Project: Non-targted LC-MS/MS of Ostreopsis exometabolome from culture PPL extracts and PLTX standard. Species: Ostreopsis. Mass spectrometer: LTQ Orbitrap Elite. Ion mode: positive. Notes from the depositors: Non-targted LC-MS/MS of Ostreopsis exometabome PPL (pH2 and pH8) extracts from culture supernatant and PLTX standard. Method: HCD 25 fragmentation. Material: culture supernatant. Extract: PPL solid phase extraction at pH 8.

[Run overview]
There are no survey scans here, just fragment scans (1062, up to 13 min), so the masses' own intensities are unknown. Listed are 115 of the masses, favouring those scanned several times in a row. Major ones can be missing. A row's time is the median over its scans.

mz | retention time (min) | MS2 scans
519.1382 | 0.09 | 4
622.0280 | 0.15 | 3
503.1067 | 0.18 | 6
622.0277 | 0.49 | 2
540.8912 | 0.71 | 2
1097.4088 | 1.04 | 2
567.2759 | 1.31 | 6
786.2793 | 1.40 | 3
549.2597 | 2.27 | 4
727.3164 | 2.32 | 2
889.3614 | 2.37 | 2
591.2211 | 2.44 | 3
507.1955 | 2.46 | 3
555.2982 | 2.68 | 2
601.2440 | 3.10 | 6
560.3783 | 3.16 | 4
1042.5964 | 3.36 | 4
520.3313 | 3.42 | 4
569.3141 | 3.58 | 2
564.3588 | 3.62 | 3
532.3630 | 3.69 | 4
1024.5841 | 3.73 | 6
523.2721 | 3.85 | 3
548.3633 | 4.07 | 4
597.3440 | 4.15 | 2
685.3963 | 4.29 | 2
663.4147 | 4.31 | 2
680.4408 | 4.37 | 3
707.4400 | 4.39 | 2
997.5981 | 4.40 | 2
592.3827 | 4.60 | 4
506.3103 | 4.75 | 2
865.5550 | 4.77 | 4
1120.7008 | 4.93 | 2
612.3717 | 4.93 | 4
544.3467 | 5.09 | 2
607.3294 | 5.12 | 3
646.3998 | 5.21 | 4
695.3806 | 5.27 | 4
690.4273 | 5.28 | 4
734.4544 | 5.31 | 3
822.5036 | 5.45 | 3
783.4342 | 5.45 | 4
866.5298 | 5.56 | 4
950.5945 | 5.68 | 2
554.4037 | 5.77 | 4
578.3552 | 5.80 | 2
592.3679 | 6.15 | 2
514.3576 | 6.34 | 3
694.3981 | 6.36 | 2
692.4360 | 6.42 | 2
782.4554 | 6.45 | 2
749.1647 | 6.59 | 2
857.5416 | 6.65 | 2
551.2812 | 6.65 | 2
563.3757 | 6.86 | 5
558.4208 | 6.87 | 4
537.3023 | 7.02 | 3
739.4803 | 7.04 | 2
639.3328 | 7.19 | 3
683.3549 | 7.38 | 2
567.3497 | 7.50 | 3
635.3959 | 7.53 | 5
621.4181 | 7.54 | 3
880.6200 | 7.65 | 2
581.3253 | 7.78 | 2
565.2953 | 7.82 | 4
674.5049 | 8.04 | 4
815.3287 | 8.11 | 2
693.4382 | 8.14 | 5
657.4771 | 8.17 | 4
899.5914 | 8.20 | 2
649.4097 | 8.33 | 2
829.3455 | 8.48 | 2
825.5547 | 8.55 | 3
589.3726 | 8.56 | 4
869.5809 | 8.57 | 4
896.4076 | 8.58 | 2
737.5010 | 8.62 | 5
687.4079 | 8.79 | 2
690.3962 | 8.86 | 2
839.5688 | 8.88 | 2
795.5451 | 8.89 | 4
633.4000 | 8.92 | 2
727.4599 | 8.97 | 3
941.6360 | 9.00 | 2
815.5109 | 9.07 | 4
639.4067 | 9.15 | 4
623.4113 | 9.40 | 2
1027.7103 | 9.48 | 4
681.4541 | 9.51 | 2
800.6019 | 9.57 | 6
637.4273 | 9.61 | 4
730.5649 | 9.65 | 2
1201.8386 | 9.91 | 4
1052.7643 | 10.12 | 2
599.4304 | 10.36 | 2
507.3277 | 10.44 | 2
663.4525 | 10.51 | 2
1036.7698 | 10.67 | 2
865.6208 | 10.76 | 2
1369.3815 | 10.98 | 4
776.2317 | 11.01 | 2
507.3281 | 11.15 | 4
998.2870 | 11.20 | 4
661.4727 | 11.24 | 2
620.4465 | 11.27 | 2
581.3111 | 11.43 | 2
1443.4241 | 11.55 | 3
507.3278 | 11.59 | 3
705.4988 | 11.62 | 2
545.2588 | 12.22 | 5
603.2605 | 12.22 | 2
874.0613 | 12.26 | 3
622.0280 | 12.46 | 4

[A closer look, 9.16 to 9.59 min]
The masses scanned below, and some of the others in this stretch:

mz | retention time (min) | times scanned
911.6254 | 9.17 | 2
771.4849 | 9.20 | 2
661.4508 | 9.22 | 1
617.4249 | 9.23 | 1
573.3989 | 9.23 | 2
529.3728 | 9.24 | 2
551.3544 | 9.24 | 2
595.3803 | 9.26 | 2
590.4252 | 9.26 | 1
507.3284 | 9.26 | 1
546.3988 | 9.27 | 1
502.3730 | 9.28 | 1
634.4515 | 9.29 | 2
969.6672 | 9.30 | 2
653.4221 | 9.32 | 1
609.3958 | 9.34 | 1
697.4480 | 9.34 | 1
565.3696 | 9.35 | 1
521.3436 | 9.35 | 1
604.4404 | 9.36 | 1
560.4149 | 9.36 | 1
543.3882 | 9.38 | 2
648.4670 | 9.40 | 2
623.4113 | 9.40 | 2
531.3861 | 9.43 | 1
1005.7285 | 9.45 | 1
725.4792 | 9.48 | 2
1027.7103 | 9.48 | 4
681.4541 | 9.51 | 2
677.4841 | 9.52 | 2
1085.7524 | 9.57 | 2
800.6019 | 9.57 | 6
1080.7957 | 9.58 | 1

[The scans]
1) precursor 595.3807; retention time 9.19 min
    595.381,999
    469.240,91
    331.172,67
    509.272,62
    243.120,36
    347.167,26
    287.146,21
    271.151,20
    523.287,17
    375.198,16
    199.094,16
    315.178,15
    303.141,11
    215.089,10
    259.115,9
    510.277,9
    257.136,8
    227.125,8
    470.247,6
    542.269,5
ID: Ion C31H56NaO9+, likely [M+Na]+ of C31H56O9; structure open. Likely class: Benzene and substituted derivatives.
Possible structures for C31H56O9 [M+Na]+ (probability): CCCCCCC(C)(C)c1ccc(OCCOCCOCCOCCOCCOCCOCCOCCO)cc1: 0.24; CCC(C)(C)CC(C)(C)c1ccc(OCCOCCOCCOCCOCCOCCOCCOCCO)cc1 (in silico): 0.04; CCC(C)CCC(CC)c1ccc(OCCOCCOCCOCCOCCOCCOCCOCCO)cc1: 0.03; none of these: 0.69
Peak assignments: 199.094 C8H16NaO4+; 215.089 C8H16NaO5+; 227.125 C10H20NaO4+; 243.120 C10H20NaO5+; 257.136 C11H22NaO5+; 259.115 C10H20NaO6+; 271.151 C12H24NaO5+; 287.146 C12H24NaO6+; 303.141 C12H24NaO7+; 315.178 C14H28NaO6+; 331.172 C14H28NaO7+; 347.167 C14H28NaO8+; 375.198 C16H32NaO8+; 469.240 C22H38NaO9+ (loss of C9H18); 509.272 C25H42NaO9+ (loss of C6H14); 523.287 C26H44NaO9+ (loss of C5H12); 595.381 precursor

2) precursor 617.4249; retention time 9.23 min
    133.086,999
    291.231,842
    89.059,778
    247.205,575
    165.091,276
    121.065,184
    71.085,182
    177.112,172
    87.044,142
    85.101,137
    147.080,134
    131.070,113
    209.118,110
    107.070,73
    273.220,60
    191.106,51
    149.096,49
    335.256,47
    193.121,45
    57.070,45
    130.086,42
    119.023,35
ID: Formula C33H60O10, ion [M+H]+. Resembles Nonoxynol-9 (O(CCO)CCOCCOCCOCCOCCOCCOCCOCCOc1ccc(CCCCCCCCC)cc1) but not peak for peak; possibly an isomer.
Peak assignments: 121.065 C8H9O+; 147.080 C10H11O+; 149.096 C10H13O+; 165.091 C10H13O2+; 177.112 C8H17O4+; 247.205 C17H27O+; 273.220 C19H29O+; 291.231 C19H31O2+

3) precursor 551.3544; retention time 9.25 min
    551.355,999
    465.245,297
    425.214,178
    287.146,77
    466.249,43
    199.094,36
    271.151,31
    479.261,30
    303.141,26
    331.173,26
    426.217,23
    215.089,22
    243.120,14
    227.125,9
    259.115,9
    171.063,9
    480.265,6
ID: Ion C29H52NaO8+, likely [M+Na]+ of C29H52O8; structure open.
Peak assignments: 199.094 C8H16NaO4+; 215.089 C8H16NaO5+; 243.120 C10H20NaO5+; 271.151 C12H24NaO5+; 287.146 C12H24NaO6+; 303.141 C12H24NaO7+; 331.173 C14H28NaO7+; 425.214 C20H34NaO8+ (loss of C9H18); 465.245 C23H38NaO8+ (loss of C6H14); 479.261 C24H40NaO8+ (loss of C5H12); 551.355 precursor

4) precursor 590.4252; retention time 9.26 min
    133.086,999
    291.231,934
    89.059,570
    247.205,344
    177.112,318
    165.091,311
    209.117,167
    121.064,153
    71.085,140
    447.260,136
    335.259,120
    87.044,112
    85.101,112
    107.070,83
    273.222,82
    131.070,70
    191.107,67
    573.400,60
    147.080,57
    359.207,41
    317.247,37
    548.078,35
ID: Comes out with scan 1, and the two masses fit one molecule, C31H56O9, as [M+Na]+ there and [M+NH4]+ here. Tentatively CCCCCCCCCc1ccc(OCCOCCOCCOCCOCCOCCOCCOCCO)cc1 or a related isomer (C31H56O9, [M+NH4]+). Likely class: Phenol ethers.
Possible structures for C31H56O9 [M+NH4]+ (probability): CCCCCCCCCc1ccc(OCCOCCOCCOCCOCCOCCOCCOCCO)cc1: 0.30; CCCCCCC(C)(C)c1ccc(OCCOCCOCCOCCOCCOCCOCCOCCO)cc1: 0.20; none of these: 0.50
Peak assignments: 71.085 C5H11+; 85.101 C6H13+; 87.044 C4H7O2+; 107.070 C4H11O3+; 121.064 C8H9O+; 131.070 C6H11O3+; 147.080 C10H11O+; 165.091 C10H13O2+; 191.107 C12H15O2+; 209.117 C12H17O3+; 247.205 C17H27O+; 291.231 C19H31O2+; 359.207 C18H31O7+; 447.260 C22H39O9+ (loss of C9H21N); 573.400 C31H57O9+ (loss of NH3)

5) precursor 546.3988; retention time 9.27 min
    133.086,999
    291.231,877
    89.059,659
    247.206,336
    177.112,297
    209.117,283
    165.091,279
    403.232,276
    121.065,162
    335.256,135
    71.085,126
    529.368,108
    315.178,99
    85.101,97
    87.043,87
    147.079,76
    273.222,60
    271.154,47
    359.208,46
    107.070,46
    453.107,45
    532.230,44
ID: Appears at about the same time as scan 3, and together they fit one molecule, C29H52O8, as [M+Na]+ there and [M+NH4]+ here. Tentatively CCCCCCCCCc1ccc(OCCOCCOCCOCCOCCOCCOCCO)cc1 or a related isomer (C29H52O8, [M+NH4]+). Likely class: Benzene and substituted derivatives.
Possible structures for C29H52O8 [M+NH4]+ (probability): CCCCCCCCCc1ccc(OCCOCCOCCOCCOCCOCCOCCO)cc1: 0.12; CCCCCCC(C)(C)c1ccc(OCCOCCOCCOCCOCCOCCOCCO)cc1: 0.12; none of these: 0.76
Peak assignments: 71.085 C5H11+; 85.101 C6H13+; 87.043 C4H7O2+; 107.070 C4H11O3+; 121.065 C8H9O+; 165.091 C10H13O2+; 209.117 C12H17O3+; 247.206 C17H27O+; 271.154 C14H23O5+; 291.231 C19H31O2+; 403.232 C20H35O8+ (loss of C9H21N)

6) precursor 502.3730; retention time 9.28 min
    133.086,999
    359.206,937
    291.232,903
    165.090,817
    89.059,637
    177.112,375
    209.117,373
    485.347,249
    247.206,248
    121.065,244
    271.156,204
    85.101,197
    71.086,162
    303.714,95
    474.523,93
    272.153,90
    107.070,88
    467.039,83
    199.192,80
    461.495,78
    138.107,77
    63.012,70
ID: The ion is C27H52NO7+.
Peak assignments: 71.086 C5H11+; 85.101 C6H13+; 107.070 C4H11O3+; 121.065 C8H9O+; 165.090 C10H13O2+; 209.117 C12H17O3+; 247.206 C17H27O+; 271.156 C17H21NO2+•; 359.206 C18H31O7+ (loss of C9H21N); 485.347 C27H49O7+ (loss of NH3)

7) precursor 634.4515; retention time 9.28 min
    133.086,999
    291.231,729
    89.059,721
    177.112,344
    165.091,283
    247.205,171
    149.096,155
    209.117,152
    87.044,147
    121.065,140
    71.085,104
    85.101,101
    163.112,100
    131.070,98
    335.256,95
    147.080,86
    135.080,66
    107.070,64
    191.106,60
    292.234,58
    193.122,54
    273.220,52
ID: Elutes with scan 2, and the two masses fit one molecule, C33H60O10, as [M+H]+ there and [M+NH4]+ here. Putatively Nonoxynol-9 (C33H60O10, [M+NH4]+): CCCCCCCCCc1ccc(OCCOCCOCCOCCOCCOCCOCCOCCOCCO)cc1.
Peak assignments: 71.085 C5H11+ (piece *CCCCC); 85.101 C6H13+ (piece *CCCCCC); 87.044 C4H7O2+; 89.059 C4H9O2+ (piece *CCOCCO); 107.070 C4H11O3+ (piece *OCCOCCO); 121.065 C8H9O+; 131.070 C6H11O3+; 135.080 C9H11O+; 147.080 C10H11O+; 149.096 C10H13O+; 163.112 C11H15O+; 165.091 C10H13O2+; 177.112 C8H17O4+ (piece *CCOCCOCCOCCO); 191.106 C12H15O2+; 193.122 C12H17O2+; 209.117 C12H17O3+; 247.205 C17H27O+ (piece *CCOc1ccc(CCCCCCCCC)cc1); 273.220 C19H29O+; 291.231 C19H31O2+ (piece *CCOCCOc1ccc(CCCCCCCCC)cc1)

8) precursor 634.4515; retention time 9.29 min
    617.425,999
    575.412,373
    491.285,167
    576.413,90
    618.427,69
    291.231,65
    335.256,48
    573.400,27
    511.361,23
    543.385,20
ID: Appears at about the same time as scan 2, and the two masses fit one molecule, C33H60O10, as [M+H]+ there and [M+NH4]+ here. [M+NH4]+ of C33H60O10: Nonoxynol-9, CCCCCCCCCc1ccc(OCCOCCOCCOCCOCCOCCOCCOCCOCCO)cc1, or an isomer much like it. This scan alone may not settle the call.
Possible structures for C33H60O10 [M+NH4]+ (probability): Nonoxynol-9, CCCCCCCCCc1ccc(OCCOCCOCCOCCOCCOCCOCCOCCOCCO)cc1: 0.49; CCCCCCC(C)(C)c1ccc(OCCOCCOCCOCCOCCOCCOCCOCCOCCO)cc1: 0.07; CCC(C)CC(C)(CC)c1ccc(OCCOCCOCCOCCOCCOCCOCCOCCOCCO)cc1: 0.05; CCC(C)CCC(CC)c1ccc(OCCOCCOCCOCCOCCOCCOCCOCCOCCO)cc1: 0.05; none of these: 0.34
Peak assignments: 291.231 C19H31O2+; 335.256 C21H35O3+; 491.285 C24H43O10+ (loss of C9H21N); 575.412 C31H59O9+ (loss of C2H5NO); 617.425 C33H61O10+ (loss of NH3)

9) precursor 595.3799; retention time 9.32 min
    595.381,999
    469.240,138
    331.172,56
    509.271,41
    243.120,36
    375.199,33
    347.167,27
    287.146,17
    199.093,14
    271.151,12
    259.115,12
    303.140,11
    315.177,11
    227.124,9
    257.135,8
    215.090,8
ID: Comes out with scan 4, and the two masses fit one molecule, C31H56O9, as [M+NH4]+ there and [M+Na]+ here. So this ion is probably C31H56NaO9+.
Possible structures for C31H56O9 [M+Na]+ (probability): CCCCCCC(C)(C)c1ccc(OCCOCCOCCOCCOCCOCCOCCOCCO)cc1: 0.24; CCC(C)(C)CC(C)(C)c1ccc(OCCOCCOCCOCCOCCOCCOCCOCCO)cc1 (in silico): 0.04; CCC(C)CCC(CC)c1ccc(OCCOCCOCCOCCOCCOCCOCCOCCO)cc1: 0.03; none of these: 0.69
Peak assignments: 199.093 C8H16NaO4+; 215.090 C8H16NaO5+; 243.120 C10H20NaO5+; 257.135 C11H22NaO5+; 259.115 C10H20NaO6+; 271.151 C12H24NaO5+; 287.146 C12H24NaO6+; 303.140 C12H24NaO7+; 315.177 C14H28NaO6+; 331.172 C14H28NaO7+; 347.167 C14H28NaO8+; 469.240 C22H38NaO9+ (loss of C9H18); 509.271 C25H42NaO9+ (loss of C6H14); 595.381 precursor

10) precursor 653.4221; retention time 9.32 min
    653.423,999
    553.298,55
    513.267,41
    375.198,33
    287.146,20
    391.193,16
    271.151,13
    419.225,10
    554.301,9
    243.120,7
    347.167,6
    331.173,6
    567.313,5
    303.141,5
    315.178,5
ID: Ion formula probably C34H62NaO10+. Another ion of the same compound would help confirm this.
Peak assignments: 243.120 C10H20NaO5+; 271.151 C12H24NaO5+; 287.146 C12H24NaO6+; 303.141 C12H24NaO7+; 315.178 C14H28NaO6+; 331.173 C14H28NaO7+; 347.167 C14H28NaO8+; 375.198 C16H32NaO8+; 391.193 C16H32NaO9+; 513.267 C24H42NaO10+ (loss of C10H20); 553.298 C27H46NaO10+ (loss of C7H16); 567.313 C28H48NaO10+ (loss of C6H14); 653.423 precursor

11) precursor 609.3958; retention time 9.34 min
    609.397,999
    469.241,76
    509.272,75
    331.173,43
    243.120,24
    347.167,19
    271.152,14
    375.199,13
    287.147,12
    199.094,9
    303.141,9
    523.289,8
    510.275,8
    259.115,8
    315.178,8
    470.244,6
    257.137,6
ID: Ion C32H58NaO9+, likely [M+Na]+ of C32H58O9; structure open. Another ion of the same compound would help confirm this.
Peak assignments: 199.094 C8H16NaO4+; 243.120 C10H20NaO5+; 257.137 C11H22NaO5+; 259.115 C10H20NaO6+; 271.152 C12H24NaO5+; 287.147 C12H24NaO6+; 303.141 C12H24NaO7+; 315.178 C14H28NaO6+; 331.173 C14H28NaO7+; 347.167 C14H28NaO8+; 469.241 C22H38NaO9+ (loss of C10H20); 509.272 C25H42NaO9+ (loss of C7H16); 523.289 C26H44NaO9+ (loss of C6H14); 609.397 precursor

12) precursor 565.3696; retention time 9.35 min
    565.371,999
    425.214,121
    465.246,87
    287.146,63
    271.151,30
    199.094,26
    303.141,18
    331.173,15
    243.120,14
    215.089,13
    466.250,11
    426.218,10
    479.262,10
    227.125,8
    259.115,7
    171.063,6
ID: Ion C30H54NaO8+, likely [M+Na]+ of C30H54O8; structure open. Another ion of the same compound would help confirm this.
Peak assignments: 171.063 C6H12NaO4+; 199.094 C8H16NaO4+; 215.089 C8H16NaO5+; 227.125 C10H20NaO4+; 243.120 C10H20NaO5+; 259.115 C10H20NaO6+; 271.151 C12H24NaO5+; 287.146 C12H24NaO6+; 303.141 C12H24NaO7+; 331.173 C14H28NaO7+; 425.214 C20H34NaO8+ (loss of C10H20); 465.246 C23H38NaO8+ (loss of C7H16); 479.262 C24H40NaO8+ (loss of C6H14); 565.371 precursor

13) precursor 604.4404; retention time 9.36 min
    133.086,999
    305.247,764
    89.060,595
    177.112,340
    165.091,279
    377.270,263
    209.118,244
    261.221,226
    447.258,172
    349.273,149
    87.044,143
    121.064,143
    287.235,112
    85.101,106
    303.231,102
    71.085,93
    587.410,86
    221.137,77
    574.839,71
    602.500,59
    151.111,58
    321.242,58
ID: Comes out with scan 11, and the two masses fit one molecule, C32H58O9, as [M+Na]+ there and [M+NH4]+ here. The ion is then C32H62NO9+.
Possible structures for C32H58O9 [M+NH4]+ (probability): CCCCCCCCCCc1ccc(OCCOCCOCCOCCOCCOCCOCCOCCO)cc1 (in silico): 0.14; none of these: 0.86
Peak assignments: 71.085 C5H11+; 85.101 C6H13+; 87.044 C4H7O2+; 121.064 C8H9O+; 151.111 C10H15O+; 165.091 C10H13O2+; 209.118 C12H17O3+; 261.221 C18H29O+; 287.235 C20H31O+; 303.231 C20H31O2+; 305.247 C20H33O2+; 321.242 C20H33O3+; 447.258 C22H39O9+ (loss of C10H23N)

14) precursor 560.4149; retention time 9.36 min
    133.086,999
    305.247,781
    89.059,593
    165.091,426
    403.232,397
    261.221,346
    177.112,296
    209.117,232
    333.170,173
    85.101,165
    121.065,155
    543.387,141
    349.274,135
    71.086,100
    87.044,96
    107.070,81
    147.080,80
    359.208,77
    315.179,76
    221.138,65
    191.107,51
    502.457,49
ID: Elutes with scan 12, and the two masses fit one molecule, C30H54O8, as [M+Na]+ there and [M+NH4]+ here. That would make the ion C30H58NO8+.
Peak assignments: 71.086 C5H11+; 85.101 C6H13+; 87.044 C4H7O2+; 107.070 C4H11O3+; 121.065 C8H9O+; 147.080 C10H11O+; 165.091 C10H13O2+; 191.107 C12H15O2+; 209.117 C12H17O3+; 261.221 C18H29O+; 305.247 C20H33O2+; 315.179 C16H27O6+; 359.208 C18H31O7+; 403.232 C20H35O8+ (loss of C10H23N); 543.387 C30H55O8+ (loss of NH3)

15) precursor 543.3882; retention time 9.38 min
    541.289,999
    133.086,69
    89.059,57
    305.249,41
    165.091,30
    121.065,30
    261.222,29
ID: Comes out with scan 12, and the two masses fit one molecule, C30H54O8, as [M+Na]+ there and [M+H]+ here. The ion is then C30H55O8+.

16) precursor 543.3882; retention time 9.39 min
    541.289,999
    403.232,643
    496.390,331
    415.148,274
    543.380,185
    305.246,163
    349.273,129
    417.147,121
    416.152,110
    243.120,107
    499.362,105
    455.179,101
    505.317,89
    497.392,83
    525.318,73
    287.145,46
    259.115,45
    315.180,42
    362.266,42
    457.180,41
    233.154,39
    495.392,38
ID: Appears at about the same time as scan 12, and together they fit one molecule, C30H54O8, as [M+Na]+ there and [M+H]+ here. The ion is then C30H55O8+.

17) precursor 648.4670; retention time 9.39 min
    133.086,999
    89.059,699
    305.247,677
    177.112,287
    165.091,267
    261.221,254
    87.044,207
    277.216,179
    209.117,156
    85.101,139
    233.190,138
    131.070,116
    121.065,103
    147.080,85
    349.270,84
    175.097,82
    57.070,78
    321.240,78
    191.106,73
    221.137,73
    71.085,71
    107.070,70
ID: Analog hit: Nonoxynol-9 | CCCCCCCCCc1ccc(OCCOCCOCCOCCOCCOCCOCCOCCOCCO)cc1 | [M+NH4]+ | delta +14.0157 | +CH2. Ion C34H66NO10+, neutral C34H62O10. Likely change: one more CH2 (methylated form or homolog). The link is tentative.
Peak assignments: 57.070 C4H9+; 71.085 C5H11+; 85.101 C6H13+; 87.044 C4H7O2+; 107.070 C4H11O3+; 121.065 C8H9O+; 131.070 C6H11O3+; 147.080 C10H11O+; 165.091 C10H13O2+; 175.097 C8H15O4+; 191.106 C12H15O2+; 209.117 C12H17O3+; 261.221 C18H29O+; 305.247 C20H33O2+

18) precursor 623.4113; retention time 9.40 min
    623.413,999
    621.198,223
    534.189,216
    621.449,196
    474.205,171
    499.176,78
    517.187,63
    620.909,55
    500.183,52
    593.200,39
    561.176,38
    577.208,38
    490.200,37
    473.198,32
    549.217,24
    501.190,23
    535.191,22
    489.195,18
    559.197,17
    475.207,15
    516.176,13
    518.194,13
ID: The ion is C33H60NaO9+. This scan alone may not settle the call.

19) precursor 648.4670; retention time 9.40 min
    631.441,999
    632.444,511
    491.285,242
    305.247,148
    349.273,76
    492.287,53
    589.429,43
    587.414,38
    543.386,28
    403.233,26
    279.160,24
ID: Ion C34H66NO10+, likely [M+NH4]+ of C34H62O10; structure open.
Possible structures for C34H62O10 [M+NH4]+ (probability): CCCCCCCCCCc1ccc(OCCOCCOCCOCCOCCOCCOCCOCCOCCO)cc1 (in silico): 0.16; CCC(C)(C)c1ccc(OCCOCCOCCOCCOCCOCCOCCOCCOCCO)c(C(C)(C)CC)c1: 0.07; none of these: 0.77
Peak assignments: 305.247 C20H33O2+; 349.273 C22H37O3+; 491.285 C24H43O10+ (loss of C10H23N); 589.429 C32H61O9+ (loss of C2H5NO); 631.441 C34H63O10+ (loss of NH3)

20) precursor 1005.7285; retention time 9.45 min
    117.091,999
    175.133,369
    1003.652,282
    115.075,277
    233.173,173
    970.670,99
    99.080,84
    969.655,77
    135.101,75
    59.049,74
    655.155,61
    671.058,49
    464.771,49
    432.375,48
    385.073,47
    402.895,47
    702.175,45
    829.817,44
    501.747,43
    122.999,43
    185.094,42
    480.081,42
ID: [M+H]+ of C51H104O18, probably CC(O)COC(C)COC(C)COC(C)COC(C)COC(C)COC(C)COC(C)COC(C)COC(C)COC(C)COC(C)COC(C)COC(C)COC(C)COC(C)COC(C)CO.
Possible structures for C51H104O18 [M+H]+ (probability): CC(O)COC(C)COC(C)COC(C)COC(C)COC(C)COC(C)COC(C)COC(C)COC(C)COC(C)COC(C)COC(C)COC(C)COC(C)COC(C)COC(C)CO: 0.71; none of these: 0.29
Peak assignments: 59.049 C3H7O+; 99.080 C6H11O+; 115.075 C6H11O2+; 117.091 C6H13O2+; 135.101 C6H15O3+; 175.133 C9H19O3+

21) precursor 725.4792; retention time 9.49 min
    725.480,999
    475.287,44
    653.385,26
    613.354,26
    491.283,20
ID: Ion formula probably C38H70NaO11+. Another ion of the same compound would help confirm this.
Peak assignments: 613.354 C30H54NaO11+ (loss of C8H16); 653.385 C33H58NaO11+ (loss of C5H12); 725.480 precursor

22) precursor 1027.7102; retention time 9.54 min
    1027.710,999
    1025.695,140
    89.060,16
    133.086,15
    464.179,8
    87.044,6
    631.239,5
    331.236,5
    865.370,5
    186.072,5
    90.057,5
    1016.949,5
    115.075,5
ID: Comes out with scan 20, and the two masses fit one molecule, C51H104O18, as [M+H]+ there and [M+Na]+ here. The ion is then C51H104NaO18+.

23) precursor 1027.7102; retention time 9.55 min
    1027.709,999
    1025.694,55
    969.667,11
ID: Elutes with scan 20, and the two masses fit one molecule, C51H104O18, as [M+H]+ there and [M+Na]+ here. That would make the ion C51H104NaO18+.

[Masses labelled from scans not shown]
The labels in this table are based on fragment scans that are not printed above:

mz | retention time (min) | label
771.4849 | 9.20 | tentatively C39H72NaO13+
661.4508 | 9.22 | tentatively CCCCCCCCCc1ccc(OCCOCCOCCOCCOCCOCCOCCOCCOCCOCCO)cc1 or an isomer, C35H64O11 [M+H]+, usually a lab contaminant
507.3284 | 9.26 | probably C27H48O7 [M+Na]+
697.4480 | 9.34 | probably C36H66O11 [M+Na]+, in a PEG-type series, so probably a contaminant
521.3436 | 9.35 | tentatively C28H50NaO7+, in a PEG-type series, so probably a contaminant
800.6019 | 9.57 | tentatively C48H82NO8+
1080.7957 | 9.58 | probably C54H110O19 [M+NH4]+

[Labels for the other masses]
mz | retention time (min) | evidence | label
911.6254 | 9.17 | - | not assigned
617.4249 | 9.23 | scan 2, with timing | probably [M+H]+ of the molecule that gives 634.4515 (putatively Nonoxynol-9), usually a lab contaminant
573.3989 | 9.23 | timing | probably [M+H]+ of the molecule that gives 590.4252 (tentatively CCCCCCCCCc1ccc(OCCOCCOCCOCCOCCOCCOCCOCCO)cc1 or an isomer), usually a lab contaminant
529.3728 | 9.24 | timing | probably [M+H]+ of the molecule that gives 546.3988 (tentatively CCCCCCCCCc1ccc(OCCOCCOCCOCCOCCOCCOCCO)cc1 or an isomer), usually a lab contaminant
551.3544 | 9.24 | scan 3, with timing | probably [M+Na]+ of the molecule that gives 546.3988 (tentatively CCCCCCCCCc1ccc(OCCOCCOCCOCCOCCOCCOCCO)cc1 or an isomer), usually a lab contaminant
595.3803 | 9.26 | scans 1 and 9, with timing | probably [M+Na]+ of the molecule that gives 590.4252 (tentatively CCCCCCCCCc1ccc(OCCOCCOCCOCCOCCOCCOCCOCCO)cc1 or an isomer), usually a lab contaminant
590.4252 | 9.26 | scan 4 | tentatively CCCCCCCCCc1ccc(OCCOCCOCCOCCOCCOCCOCCOCCO)cc1 or an isomer, C31H56O9 [M+NH4]+, usually a lab contaminant
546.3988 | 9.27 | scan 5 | tentatively CCCCCCCCCc1ccc(OCCOCCOCCOCCOCCOCCOCCO)cc1 or an isomer, C29H52O8 [M+NH4]+, usually a lab contaminant
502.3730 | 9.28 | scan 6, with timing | probably [M+NH4]+ of the molecule that gives 507.3284 (C27H48O7)
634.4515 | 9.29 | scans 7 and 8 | putatively Nonoxynol-9, C33H60O10 [M+NH4]+, usually a lab contaminant
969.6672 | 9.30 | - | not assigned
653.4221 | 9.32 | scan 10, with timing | probably [M+Na]+ of the molecule that gives 648.4670 (C34H62O10)
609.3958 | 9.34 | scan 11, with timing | probably [M+Na]+ of the molecule that gives 604.4404 (C32H58O9)
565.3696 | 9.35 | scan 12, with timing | probably [M+Na]+ of the molecule that gives 560.4149 (C30H54O8)
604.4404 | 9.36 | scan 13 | probably C32H58O9 [M+NH4]+
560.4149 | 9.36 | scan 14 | probably C30H54O8 [M+NH4]+
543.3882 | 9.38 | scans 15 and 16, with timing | probably [M+H]+ of the molecule that gives 560.4149 (C30H54O8)
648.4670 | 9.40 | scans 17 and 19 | probably C34H62O10 [M+NH4]+
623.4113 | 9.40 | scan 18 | probably C33H60NaO9+
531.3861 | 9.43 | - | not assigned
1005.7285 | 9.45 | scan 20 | likely CC(O)COC(C)COC(C)COC(C)COC(C)COC(C)COC(C)COC(C)COC(C)COC(C)COC(C)COC(C)COC(C)COC(C)COC(C)COC(C)COC(C)CO, C51H104O18 [M+H]+, usually a lab contaminant
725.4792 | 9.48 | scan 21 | tentatively C38H70NaO11+
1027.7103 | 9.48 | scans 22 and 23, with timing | probably [M+Na]+ of the molecule that gives 1005.7285 (C51H104O18), usually a lab contaminant
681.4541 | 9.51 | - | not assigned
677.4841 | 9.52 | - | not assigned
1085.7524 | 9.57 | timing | probably [M+Na]+ of the molecule that gives 1080.7957 (C54H110O19)

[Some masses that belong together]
- At 9.26 min, 3 masses probably come from one molecule, tentatively CCCCCCCCCc1ccc(OCCOCCOCCOCCOCCOCCOCCOCCO)cc1 or an isomer (C31H56O9), usually a lab contaminant: 590.4252 [M+NH4]+, 573.3989 [M+H]+ and 595.3803 [M+Na]+.
- At 9.26 min, 2 masses probably come from one molecule, C27H48O7: 507.3284 [M+Na]+ and 502.3730 [M+NH4]+.
- At 9.27 min, 3 masses probably come from one molecule, tentatively CCCCCCCCCc1ccc(OCCOCCOCCOCCOCCOCCOCCO)cc1 or an isomer (C29H52O8), usually a lab contaminant: 546.3988 [M+NH4]+, 529.3728 [M+H]+ and 551.3544 [M+Na]+.
- At 9.29 min, 2 masses probably come from one molecule, putatively Nonoxynol-9 (C33H60O10), usually a lab contaminant: 634.4515 [M+NH4]+ and 617.4249 [M+H]+.
- At 9.36 min, 2 masses probably come from one molecule, C32H58O9: 604.4404 [M+NH4]+ and 609.3958 [M+Na]+.
- At 9.36 min, 3 masses probably come from one molecule, C30H54O8: 560.4149 [M+NH4]+, 543.3882 [M+H]+ and 565.3696 [M+Na]+.
- At 9.40 min, 2 masses probably come from one molecule, C34H62O10: 648.4670 [M+NH4]+ and 653.4221 [M+Na]+.
- At 9.45 min, 2 masses probably come from one molecule, likely CC(O)COC(C)COC(C)COC(C)COC(C)COC(C)COC(C)COC(C)COC(C)COC(C)COC(C)COC(C)COC(C)COC(C)COC(C)COC(C)COC(C)CO (C51H104O18), usually a lab contaminant: 1005.7285 [M+H]+ and 1027.7103 [M+Na]+.
- At 9.58 min, 2 masses probably come from one molecule, C54H110O19: 1080.7957 [M+NH4]+ and 1085.7524 [M+Na]+.